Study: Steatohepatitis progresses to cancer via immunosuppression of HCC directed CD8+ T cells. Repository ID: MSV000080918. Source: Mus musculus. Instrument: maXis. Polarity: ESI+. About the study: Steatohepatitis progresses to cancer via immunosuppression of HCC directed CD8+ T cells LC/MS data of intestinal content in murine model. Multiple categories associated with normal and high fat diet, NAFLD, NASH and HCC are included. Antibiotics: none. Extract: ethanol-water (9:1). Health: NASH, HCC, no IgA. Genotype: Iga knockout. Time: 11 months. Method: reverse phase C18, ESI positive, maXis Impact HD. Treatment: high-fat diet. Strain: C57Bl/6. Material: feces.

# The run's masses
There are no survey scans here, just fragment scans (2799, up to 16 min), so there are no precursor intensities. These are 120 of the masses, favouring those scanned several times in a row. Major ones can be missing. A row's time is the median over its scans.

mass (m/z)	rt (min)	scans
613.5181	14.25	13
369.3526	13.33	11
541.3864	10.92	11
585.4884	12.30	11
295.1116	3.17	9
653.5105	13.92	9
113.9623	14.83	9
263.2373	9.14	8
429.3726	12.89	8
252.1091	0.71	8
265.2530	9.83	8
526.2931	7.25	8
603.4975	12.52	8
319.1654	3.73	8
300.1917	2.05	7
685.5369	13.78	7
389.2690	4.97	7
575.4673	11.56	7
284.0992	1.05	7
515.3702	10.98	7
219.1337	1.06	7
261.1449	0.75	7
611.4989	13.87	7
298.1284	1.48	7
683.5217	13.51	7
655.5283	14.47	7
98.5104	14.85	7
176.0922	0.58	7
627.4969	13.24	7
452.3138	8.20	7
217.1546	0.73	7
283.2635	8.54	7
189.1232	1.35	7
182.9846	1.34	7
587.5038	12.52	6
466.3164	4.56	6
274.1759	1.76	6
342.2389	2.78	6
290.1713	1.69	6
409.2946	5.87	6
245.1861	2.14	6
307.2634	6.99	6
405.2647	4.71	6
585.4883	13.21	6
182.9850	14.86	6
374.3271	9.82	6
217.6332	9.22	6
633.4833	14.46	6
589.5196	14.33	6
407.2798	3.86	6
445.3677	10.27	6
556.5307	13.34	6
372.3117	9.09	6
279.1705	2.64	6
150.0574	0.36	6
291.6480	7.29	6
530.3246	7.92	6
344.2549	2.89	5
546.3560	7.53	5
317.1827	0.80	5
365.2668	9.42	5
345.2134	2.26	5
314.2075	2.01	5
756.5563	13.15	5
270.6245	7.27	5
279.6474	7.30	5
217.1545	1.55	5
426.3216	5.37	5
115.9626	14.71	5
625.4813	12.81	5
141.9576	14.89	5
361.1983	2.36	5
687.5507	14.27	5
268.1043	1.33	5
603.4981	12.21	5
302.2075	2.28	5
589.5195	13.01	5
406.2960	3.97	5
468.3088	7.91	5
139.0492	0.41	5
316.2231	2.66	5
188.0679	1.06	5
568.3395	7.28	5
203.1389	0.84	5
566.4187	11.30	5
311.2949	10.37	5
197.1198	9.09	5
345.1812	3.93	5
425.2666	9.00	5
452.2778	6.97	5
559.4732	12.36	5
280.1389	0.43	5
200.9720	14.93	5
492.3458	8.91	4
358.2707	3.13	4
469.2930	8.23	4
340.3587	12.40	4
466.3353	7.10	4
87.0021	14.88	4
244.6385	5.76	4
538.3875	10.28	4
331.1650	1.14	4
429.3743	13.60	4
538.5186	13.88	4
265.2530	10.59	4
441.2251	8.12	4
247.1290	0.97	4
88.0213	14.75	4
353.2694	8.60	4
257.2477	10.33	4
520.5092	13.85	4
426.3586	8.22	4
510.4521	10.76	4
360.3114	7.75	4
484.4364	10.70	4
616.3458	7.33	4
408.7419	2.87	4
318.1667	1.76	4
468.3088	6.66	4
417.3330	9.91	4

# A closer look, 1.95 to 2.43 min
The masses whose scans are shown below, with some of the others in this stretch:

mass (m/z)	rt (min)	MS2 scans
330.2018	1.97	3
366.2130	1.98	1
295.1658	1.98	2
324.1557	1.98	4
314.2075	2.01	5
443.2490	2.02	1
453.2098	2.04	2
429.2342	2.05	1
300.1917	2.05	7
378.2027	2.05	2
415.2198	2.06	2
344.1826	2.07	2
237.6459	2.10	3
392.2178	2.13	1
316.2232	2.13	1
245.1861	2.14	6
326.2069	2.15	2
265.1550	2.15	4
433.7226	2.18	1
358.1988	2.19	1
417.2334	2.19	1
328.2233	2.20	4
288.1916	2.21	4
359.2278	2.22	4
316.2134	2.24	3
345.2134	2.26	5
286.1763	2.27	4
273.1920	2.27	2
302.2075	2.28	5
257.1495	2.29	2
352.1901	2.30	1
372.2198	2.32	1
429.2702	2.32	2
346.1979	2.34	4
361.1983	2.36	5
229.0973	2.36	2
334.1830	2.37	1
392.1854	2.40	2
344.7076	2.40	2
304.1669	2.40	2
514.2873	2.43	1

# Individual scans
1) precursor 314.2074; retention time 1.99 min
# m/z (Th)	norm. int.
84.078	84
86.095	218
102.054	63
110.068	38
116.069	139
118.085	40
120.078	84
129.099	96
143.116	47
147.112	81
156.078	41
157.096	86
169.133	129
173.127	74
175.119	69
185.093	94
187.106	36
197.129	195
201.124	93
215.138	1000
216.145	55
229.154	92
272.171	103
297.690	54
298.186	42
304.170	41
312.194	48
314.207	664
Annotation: Ion C15H28N3O4+, likely [M+H]+ of C15H27N3O4; structure open. Estimated probability 0.92.
Fragment ions:
102.054 C4H8NO2+
118.085 C5H12NO2+
147.112 C6H15N2O2+
157.096 C7H13N2O2+
169.133 C9H17N2O+
173.127 C8H17N2O2+
197.129 C10H17N2O2+
215.138 C10H19N2O3+
229.154 C11H21N2O3+
314.207 C15H28N3O4+ (precursor)
Candidates for C15H27N3O4 [M+H]+, with the chance of each:
Val-Pro-Val, CC(C)C(N)C(=O)N1CCCC1C(=O)NC(C(=O)O)C(C)C (10%)
something else (90%)

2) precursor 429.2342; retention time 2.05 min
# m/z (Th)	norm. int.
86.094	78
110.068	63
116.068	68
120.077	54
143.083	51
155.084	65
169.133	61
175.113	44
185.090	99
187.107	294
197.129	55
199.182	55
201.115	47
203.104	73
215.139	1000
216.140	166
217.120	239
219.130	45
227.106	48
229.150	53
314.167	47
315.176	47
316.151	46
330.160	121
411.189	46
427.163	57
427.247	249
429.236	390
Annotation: Ion C19H33N4O7+, likely [M+H]+ of C19H32N4O7; structure open. Estimated probability 0.91.
Fragment ions:
120.077 C3H10N3O2+
155.084 C12H11+
169.133 C9H17N2O+
187.107 C8H15N2O3+
215.139 C10H19N2O3+
217.120 C12H15N3O+•
227.106 C15H15O2+
429.236 C19H33N4O7+ (precursor)

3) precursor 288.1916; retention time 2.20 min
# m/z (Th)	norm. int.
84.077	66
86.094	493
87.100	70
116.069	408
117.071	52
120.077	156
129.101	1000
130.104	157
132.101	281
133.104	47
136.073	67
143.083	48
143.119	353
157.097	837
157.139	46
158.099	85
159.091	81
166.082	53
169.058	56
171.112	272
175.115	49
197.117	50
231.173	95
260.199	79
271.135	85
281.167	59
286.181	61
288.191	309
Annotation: Ion C13H26N3O4+, likely [M+H]+ of C13H25N3O4; structure open. This scan alone may not settle the call. Estimated probability 0.74.
Fragment ions:
129.101 C6H13N2O+
132.101 C6H14NO2+
157.097 C7H13N2O2+
159.091 C10H11N2+
166.082 C4H12N3O4+
171.112 C8H15N2O2+
197.117 C11H17O3+
288.191 C13H26N3O4+ (precursor)
Candidates for C13H25N3O4 [M+H]+, with the chance of each:
Gly-Ile-Val, CCC(C)C(NC(=O)CN)C(=O)NC(C(=O)O)C(C)C (12%)
Val-Gly-Ile, CCC(C)C(NC(=O)CNC(=O)C(N)C(C)C)C(=O)O (7%)
Gly-Val-Ile, CCC(C)C(NC(=O)C(NC(=O)CN)C(C)C)C(=O)O (4%)
Ile-Gly-Val, CCC(C)C(N)C(=O)NCC(=O)NC(C(=O)O)C(C)C (3%)
Val-Gly-Leu, CC(C)CC(NC(=O)CNC(=O)C(N)C(C)C)C(=O)O (3%)
something else (71%)

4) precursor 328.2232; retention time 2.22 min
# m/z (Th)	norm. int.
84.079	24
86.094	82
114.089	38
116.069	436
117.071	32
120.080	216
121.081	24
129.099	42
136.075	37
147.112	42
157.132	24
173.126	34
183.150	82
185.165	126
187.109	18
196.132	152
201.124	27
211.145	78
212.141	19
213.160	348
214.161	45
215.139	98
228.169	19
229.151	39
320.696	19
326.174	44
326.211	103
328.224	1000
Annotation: Composition C16H30N3O4+; not identified further. This scan alone may not settle the call.

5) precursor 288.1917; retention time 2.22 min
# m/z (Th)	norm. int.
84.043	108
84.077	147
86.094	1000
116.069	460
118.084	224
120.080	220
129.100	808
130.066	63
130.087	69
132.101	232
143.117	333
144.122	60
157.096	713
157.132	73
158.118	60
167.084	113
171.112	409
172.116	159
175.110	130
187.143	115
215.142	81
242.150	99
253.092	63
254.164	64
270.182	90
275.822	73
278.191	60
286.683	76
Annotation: Ion C13H26N3O4+, likely [M+H]+ of C13H25N3O4; structure open. This scan alone may not settle the call. Estimated probability 0.74.
Fragment ions:
116.069 C5H10NO2+
120.080 C8H10N+
130.087 C6H12NO2+
132.101 C6H14NO2+
143.117 C7H15N2O+
157.096 C7H13N2O2+
171.112 C8H15N2O2+
175.110 C10H13N3+•
187.143 C9H19N2O2+
242.150 C11H20N3O3+
270.182 C13H24N3O3+
Candidates for C13H25N3O4 [M+H]+, with the chance of each:
Gly-Ile-Val, CCC(C)C(NC(=O)CN)C(=O)NC(C(=O)O)C(C)C (12%)
Val-Gly-Ile, CCC(C)C(NC(=O)CNC(=O)C(N)C(C)C)C(=O)O (7%)
Gly-Val-Ile, CCC(C)C(NC(=O)C(NC(=O)CN)C(C)C)C(=O)O (4%)
Ile-Gly-Val, CCC(C)C(N)C(=O)NCC(=O)NC(C(=O)O)C(C)C (3%)
Val-Gly-Leu, CC(C)CC(NC(=O)CNC(=O)C(N)C(C)C)C(=O)O (3%)
something else (71%)

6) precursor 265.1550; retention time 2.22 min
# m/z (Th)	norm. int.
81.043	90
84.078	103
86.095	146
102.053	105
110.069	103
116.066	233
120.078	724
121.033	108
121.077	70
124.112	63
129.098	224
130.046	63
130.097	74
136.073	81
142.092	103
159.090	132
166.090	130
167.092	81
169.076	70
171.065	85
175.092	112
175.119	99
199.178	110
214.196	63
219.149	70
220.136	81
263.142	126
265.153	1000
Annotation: Ion C14H21N2O3+, likely [M+H]+ of C14H20N2O3; structure open.

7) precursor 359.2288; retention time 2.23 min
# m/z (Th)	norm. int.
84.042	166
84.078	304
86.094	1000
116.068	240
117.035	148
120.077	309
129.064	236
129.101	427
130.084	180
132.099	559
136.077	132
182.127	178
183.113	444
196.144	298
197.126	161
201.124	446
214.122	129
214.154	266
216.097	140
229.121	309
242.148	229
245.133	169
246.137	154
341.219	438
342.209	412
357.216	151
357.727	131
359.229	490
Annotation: Best ion formula, uncertain: C16H31N4O5+.

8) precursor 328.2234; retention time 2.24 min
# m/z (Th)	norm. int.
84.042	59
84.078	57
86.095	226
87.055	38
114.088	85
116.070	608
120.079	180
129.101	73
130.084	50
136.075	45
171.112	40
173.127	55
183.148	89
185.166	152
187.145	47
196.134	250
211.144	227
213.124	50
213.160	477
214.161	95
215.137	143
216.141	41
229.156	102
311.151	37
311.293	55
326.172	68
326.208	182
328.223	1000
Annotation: [M+H]+ of C16H29N3O4; a weak lead is Ile-Val-Pro, CCC(C)C(N)C(=O)NC(C(=O)N1CCCC1C(=O)O)C(C)C or something close to it. Estimated probability 0.50.
Fragment ions:
87.055 C3H7N2O+
116.070 C5H10NO2+
129.101 C6H13N2O+
136.075 C8H10NO+
171.112 C8H15N2O2+
173.127 C8H17N2O2+
183.148 C10H19N2O+
211.144 C11H19N2O2+
213.160 C11H21N2O2+
215.137 C10H19N2O3+
229.156 C14H19N3+•
328.223 C16H30N3O4+ (precursor)
Candidates for C16H29N3O4 [M+H]+, with the chance of each:
Leu-Val-Pro, CC(C)CC(N)C(=O)NC(C(=O)N1CCCC1C(=O)O)C(C)C (6%)
Ile-Val-Pro, CCC(C)C(N)C(=O)NC(C(=O)N1CCCC1C(=O)O)C(C)C (6%)
something else (88%)

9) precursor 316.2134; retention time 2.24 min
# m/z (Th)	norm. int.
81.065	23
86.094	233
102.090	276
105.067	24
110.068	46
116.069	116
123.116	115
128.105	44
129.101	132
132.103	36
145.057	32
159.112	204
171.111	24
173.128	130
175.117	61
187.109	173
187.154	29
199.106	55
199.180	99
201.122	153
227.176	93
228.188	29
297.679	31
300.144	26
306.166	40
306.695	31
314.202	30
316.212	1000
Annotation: Best ion formula, uncertain: C16H30NO5+. This scan alone may not settle the call.

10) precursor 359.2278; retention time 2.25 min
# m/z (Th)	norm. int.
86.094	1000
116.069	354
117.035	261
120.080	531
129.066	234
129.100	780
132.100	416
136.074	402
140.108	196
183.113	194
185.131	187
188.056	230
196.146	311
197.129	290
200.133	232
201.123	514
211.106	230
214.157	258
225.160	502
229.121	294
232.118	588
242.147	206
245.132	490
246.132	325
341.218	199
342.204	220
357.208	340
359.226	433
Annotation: Ion C16H31N4O5+, likely [M+H]+ of C16H30N4O5; structure open. This scan alone may not settle the call. Estimated probability 0.74.
Fragment ions:
120.080 C8H10N+
129.066 C5H9N2O2+
136.074 C8H10NO+
185.131 C14H17+
188.056 C7H10NO5+
201.123 C9H17N2O3+
211.106 C10H15N2O3+
225.160 C12H21N2O2+
232.118 C10H18NO5+
246.132 C11H20NO5+
341.218 C16H29N4O4+
359.226 C16H31N4O5+ (precursor)

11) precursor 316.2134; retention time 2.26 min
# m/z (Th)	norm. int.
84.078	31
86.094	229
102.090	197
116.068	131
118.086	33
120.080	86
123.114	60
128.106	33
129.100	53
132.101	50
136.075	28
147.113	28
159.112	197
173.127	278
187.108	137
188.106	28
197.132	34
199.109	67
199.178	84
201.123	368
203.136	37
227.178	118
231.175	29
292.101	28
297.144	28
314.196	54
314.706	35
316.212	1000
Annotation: Best ion formula, uncertain: C16H30NO5+. This scan alone may not settle the call.

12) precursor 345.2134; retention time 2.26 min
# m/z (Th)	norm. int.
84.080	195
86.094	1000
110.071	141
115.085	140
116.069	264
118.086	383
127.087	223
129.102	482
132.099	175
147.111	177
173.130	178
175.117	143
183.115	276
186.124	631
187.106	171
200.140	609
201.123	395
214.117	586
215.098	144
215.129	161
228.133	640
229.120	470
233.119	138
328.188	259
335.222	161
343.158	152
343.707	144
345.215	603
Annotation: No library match. Formula: undetermined. Small ions: 118.086 C5H12NO2+, 116.069 C5H10NO2+, 84.080 C5H10N+. Commonly read as 84.080 (lysine or pipecolate immonium), though other structures fit.

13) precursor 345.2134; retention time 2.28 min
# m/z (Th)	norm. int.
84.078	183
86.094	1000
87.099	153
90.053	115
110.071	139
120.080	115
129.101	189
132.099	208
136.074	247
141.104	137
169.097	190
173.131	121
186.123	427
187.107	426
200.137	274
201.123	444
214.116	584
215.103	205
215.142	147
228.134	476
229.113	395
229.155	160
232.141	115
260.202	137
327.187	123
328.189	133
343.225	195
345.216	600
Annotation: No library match. Formula: undetermined. Small ions: 169.097 C8H13N2O2+, 120.080 C8H10N+.

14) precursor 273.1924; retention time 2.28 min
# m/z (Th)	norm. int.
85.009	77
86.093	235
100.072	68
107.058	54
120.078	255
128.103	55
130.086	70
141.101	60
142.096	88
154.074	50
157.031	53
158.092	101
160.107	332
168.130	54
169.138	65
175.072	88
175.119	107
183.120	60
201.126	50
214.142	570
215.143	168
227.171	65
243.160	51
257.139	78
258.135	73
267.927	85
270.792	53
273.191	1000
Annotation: Ion C12H25N4O3+, likely [M+H]+ of C12H24N4O3; structure open. Estimated probability 0.93. Likely class: Carboxylic acids and derivatives. This scan alone may not settle the call.
Fragment ions:
130.086 C6H12NO2+
141.101 C7H13N2O+
142.096 C6H12N3O+
158.092 C6H12N3O2+
160.107 C6H14N3O2+
175.119 C6H15N4O2+
273.191 C12H25N4O3+ (precursor)
Candidates for C12H24N4O3 [M+H]+, with the chance of each:
CCC(C)C(NC(=O)CCCCNC(=N)N)C(=O)O (in silico) (11%)
CC(C)CC(NC(=O)CCCCNC(=N)N)C(=O)O (in silico) (7%)
something else (82%)

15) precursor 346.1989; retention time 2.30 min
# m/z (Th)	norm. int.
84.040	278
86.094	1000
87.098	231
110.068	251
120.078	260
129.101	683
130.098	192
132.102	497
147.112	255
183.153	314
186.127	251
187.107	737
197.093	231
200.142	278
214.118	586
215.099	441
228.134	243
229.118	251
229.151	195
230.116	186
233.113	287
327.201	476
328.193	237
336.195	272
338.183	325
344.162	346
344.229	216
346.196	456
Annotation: Composition C15H28N3O6+; not identified further. This scan alone may not settle the call.

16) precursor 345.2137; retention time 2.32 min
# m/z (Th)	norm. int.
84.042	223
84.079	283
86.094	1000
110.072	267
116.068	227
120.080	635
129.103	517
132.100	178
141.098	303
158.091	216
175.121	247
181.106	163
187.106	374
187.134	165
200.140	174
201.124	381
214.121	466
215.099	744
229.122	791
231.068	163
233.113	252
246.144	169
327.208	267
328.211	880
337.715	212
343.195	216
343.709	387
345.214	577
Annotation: Best ion formula, uncertain: C15H29N4O5+. This scan alone may not settle the call.

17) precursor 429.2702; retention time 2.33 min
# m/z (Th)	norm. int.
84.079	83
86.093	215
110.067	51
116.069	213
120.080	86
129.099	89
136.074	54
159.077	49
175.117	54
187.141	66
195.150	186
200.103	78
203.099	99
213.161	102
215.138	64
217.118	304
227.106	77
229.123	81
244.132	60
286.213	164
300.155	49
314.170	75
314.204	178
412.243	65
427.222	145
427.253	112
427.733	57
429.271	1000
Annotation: Composition C20H37N4O6+; not identified further. This scan alone may not settle the call.

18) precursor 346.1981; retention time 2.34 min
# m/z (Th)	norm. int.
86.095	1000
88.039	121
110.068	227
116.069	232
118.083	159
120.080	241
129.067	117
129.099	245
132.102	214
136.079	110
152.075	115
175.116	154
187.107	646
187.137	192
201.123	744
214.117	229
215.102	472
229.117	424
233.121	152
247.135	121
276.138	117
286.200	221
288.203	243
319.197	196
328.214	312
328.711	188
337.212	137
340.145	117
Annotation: Ion C15H28N3O6+, likely [M+H]+ of C15H27N3O6; structure open.

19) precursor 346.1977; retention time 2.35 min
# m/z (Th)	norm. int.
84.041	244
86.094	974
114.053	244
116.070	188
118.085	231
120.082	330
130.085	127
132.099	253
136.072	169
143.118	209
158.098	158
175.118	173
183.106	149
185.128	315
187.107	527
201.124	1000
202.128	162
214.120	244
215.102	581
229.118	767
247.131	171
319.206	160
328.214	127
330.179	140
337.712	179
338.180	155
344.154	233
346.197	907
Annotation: Best ion formula, uncertain: C15H28N3O6+. Estimated probability 0.83.
Fragment ions:
116.070 C5H10NO2+
118.085 C5H12NO2+
130.085 C6H12NO2+
143.118 C7H15N2O+
185.128 C9H17N2O2+
187.107 C8H15N2O3+
201.124 C9H17N2O3+
215.102 C9H15N2O4+
229.118 C10H17N2O4+
247.131 C13H17N3O2+•
330.179 C15H26N2O6+•
346.197 C15H28N3O6+ (precursor)
Candidates for C15H27N3O6 [M+H]+, with the chance of each:
Leu-Asp-Val, CC(C)CC(N)C(=O)NC(CC(=O)O)C(=O)NC(C(=O)O)C(C)C (15%)
Val-Asp-Ile, CCC(C)C(NC(=O)C(CC(=O)O)NC(=O)C(N)C(C)C)C(=O)O (10%)
Ile-Asp-Val, CCC(C)C(N)C(=O)NC(CC(=O)O)C(=O)NC(C(=O)O)C(C)C (8%)
something else (67%)

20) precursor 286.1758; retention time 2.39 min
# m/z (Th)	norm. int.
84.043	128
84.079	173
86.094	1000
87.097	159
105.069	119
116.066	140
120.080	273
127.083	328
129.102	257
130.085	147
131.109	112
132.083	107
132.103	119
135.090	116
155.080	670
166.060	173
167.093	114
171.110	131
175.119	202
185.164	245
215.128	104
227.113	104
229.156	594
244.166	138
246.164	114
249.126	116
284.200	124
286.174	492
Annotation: Composition C13H24N3O4+; not identified further. This scan alone may not settle the call.

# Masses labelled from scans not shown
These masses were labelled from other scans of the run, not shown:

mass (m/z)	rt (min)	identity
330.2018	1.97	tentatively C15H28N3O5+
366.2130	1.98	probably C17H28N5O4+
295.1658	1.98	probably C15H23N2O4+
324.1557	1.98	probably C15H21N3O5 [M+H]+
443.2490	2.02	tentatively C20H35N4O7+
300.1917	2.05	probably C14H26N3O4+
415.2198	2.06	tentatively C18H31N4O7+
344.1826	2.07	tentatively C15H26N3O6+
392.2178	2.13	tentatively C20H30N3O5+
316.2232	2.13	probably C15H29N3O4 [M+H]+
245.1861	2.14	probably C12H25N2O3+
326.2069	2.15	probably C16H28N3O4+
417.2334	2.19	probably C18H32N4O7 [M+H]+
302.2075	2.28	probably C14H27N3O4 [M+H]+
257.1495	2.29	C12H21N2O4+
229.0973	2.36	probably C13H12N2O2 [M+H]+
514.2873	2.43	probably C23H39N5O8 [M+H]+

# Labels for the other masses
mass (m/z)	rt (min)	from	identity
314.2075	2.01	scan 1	probably C15H27N3O4 [M+H]+
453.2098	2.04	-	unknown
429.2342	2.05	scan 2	probably C19H32N4O7 [M+H]+
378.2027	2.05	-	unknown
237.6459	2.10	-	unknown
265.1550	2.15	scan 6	probably C14H20N2O3 [M+H]+
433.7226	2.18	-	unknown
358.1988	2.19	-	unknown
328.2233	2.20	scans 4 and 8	tentatively Ile-Val-Pro or an isomer, C16H29N3O4 [M+H]+
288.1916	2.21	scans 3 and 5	probably C13H25N3O4 [M+H]+
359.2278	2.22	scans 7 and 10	probably C16H30N4O5 [M+H]+
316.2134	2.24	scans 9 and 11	tentatively C16H30NO5+
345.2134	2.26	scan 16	tentatively C15H29N4O5+
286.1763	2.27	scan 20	probably C13H24N3O4+
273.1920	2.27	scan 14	probably C12H24N4O3 [M+H]+
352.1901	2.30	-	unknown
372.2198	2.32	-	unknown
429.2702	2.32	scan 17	probably C20H37N4O6+
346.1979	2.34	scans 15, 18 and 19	probably C15H27N3O6 [M+H]+
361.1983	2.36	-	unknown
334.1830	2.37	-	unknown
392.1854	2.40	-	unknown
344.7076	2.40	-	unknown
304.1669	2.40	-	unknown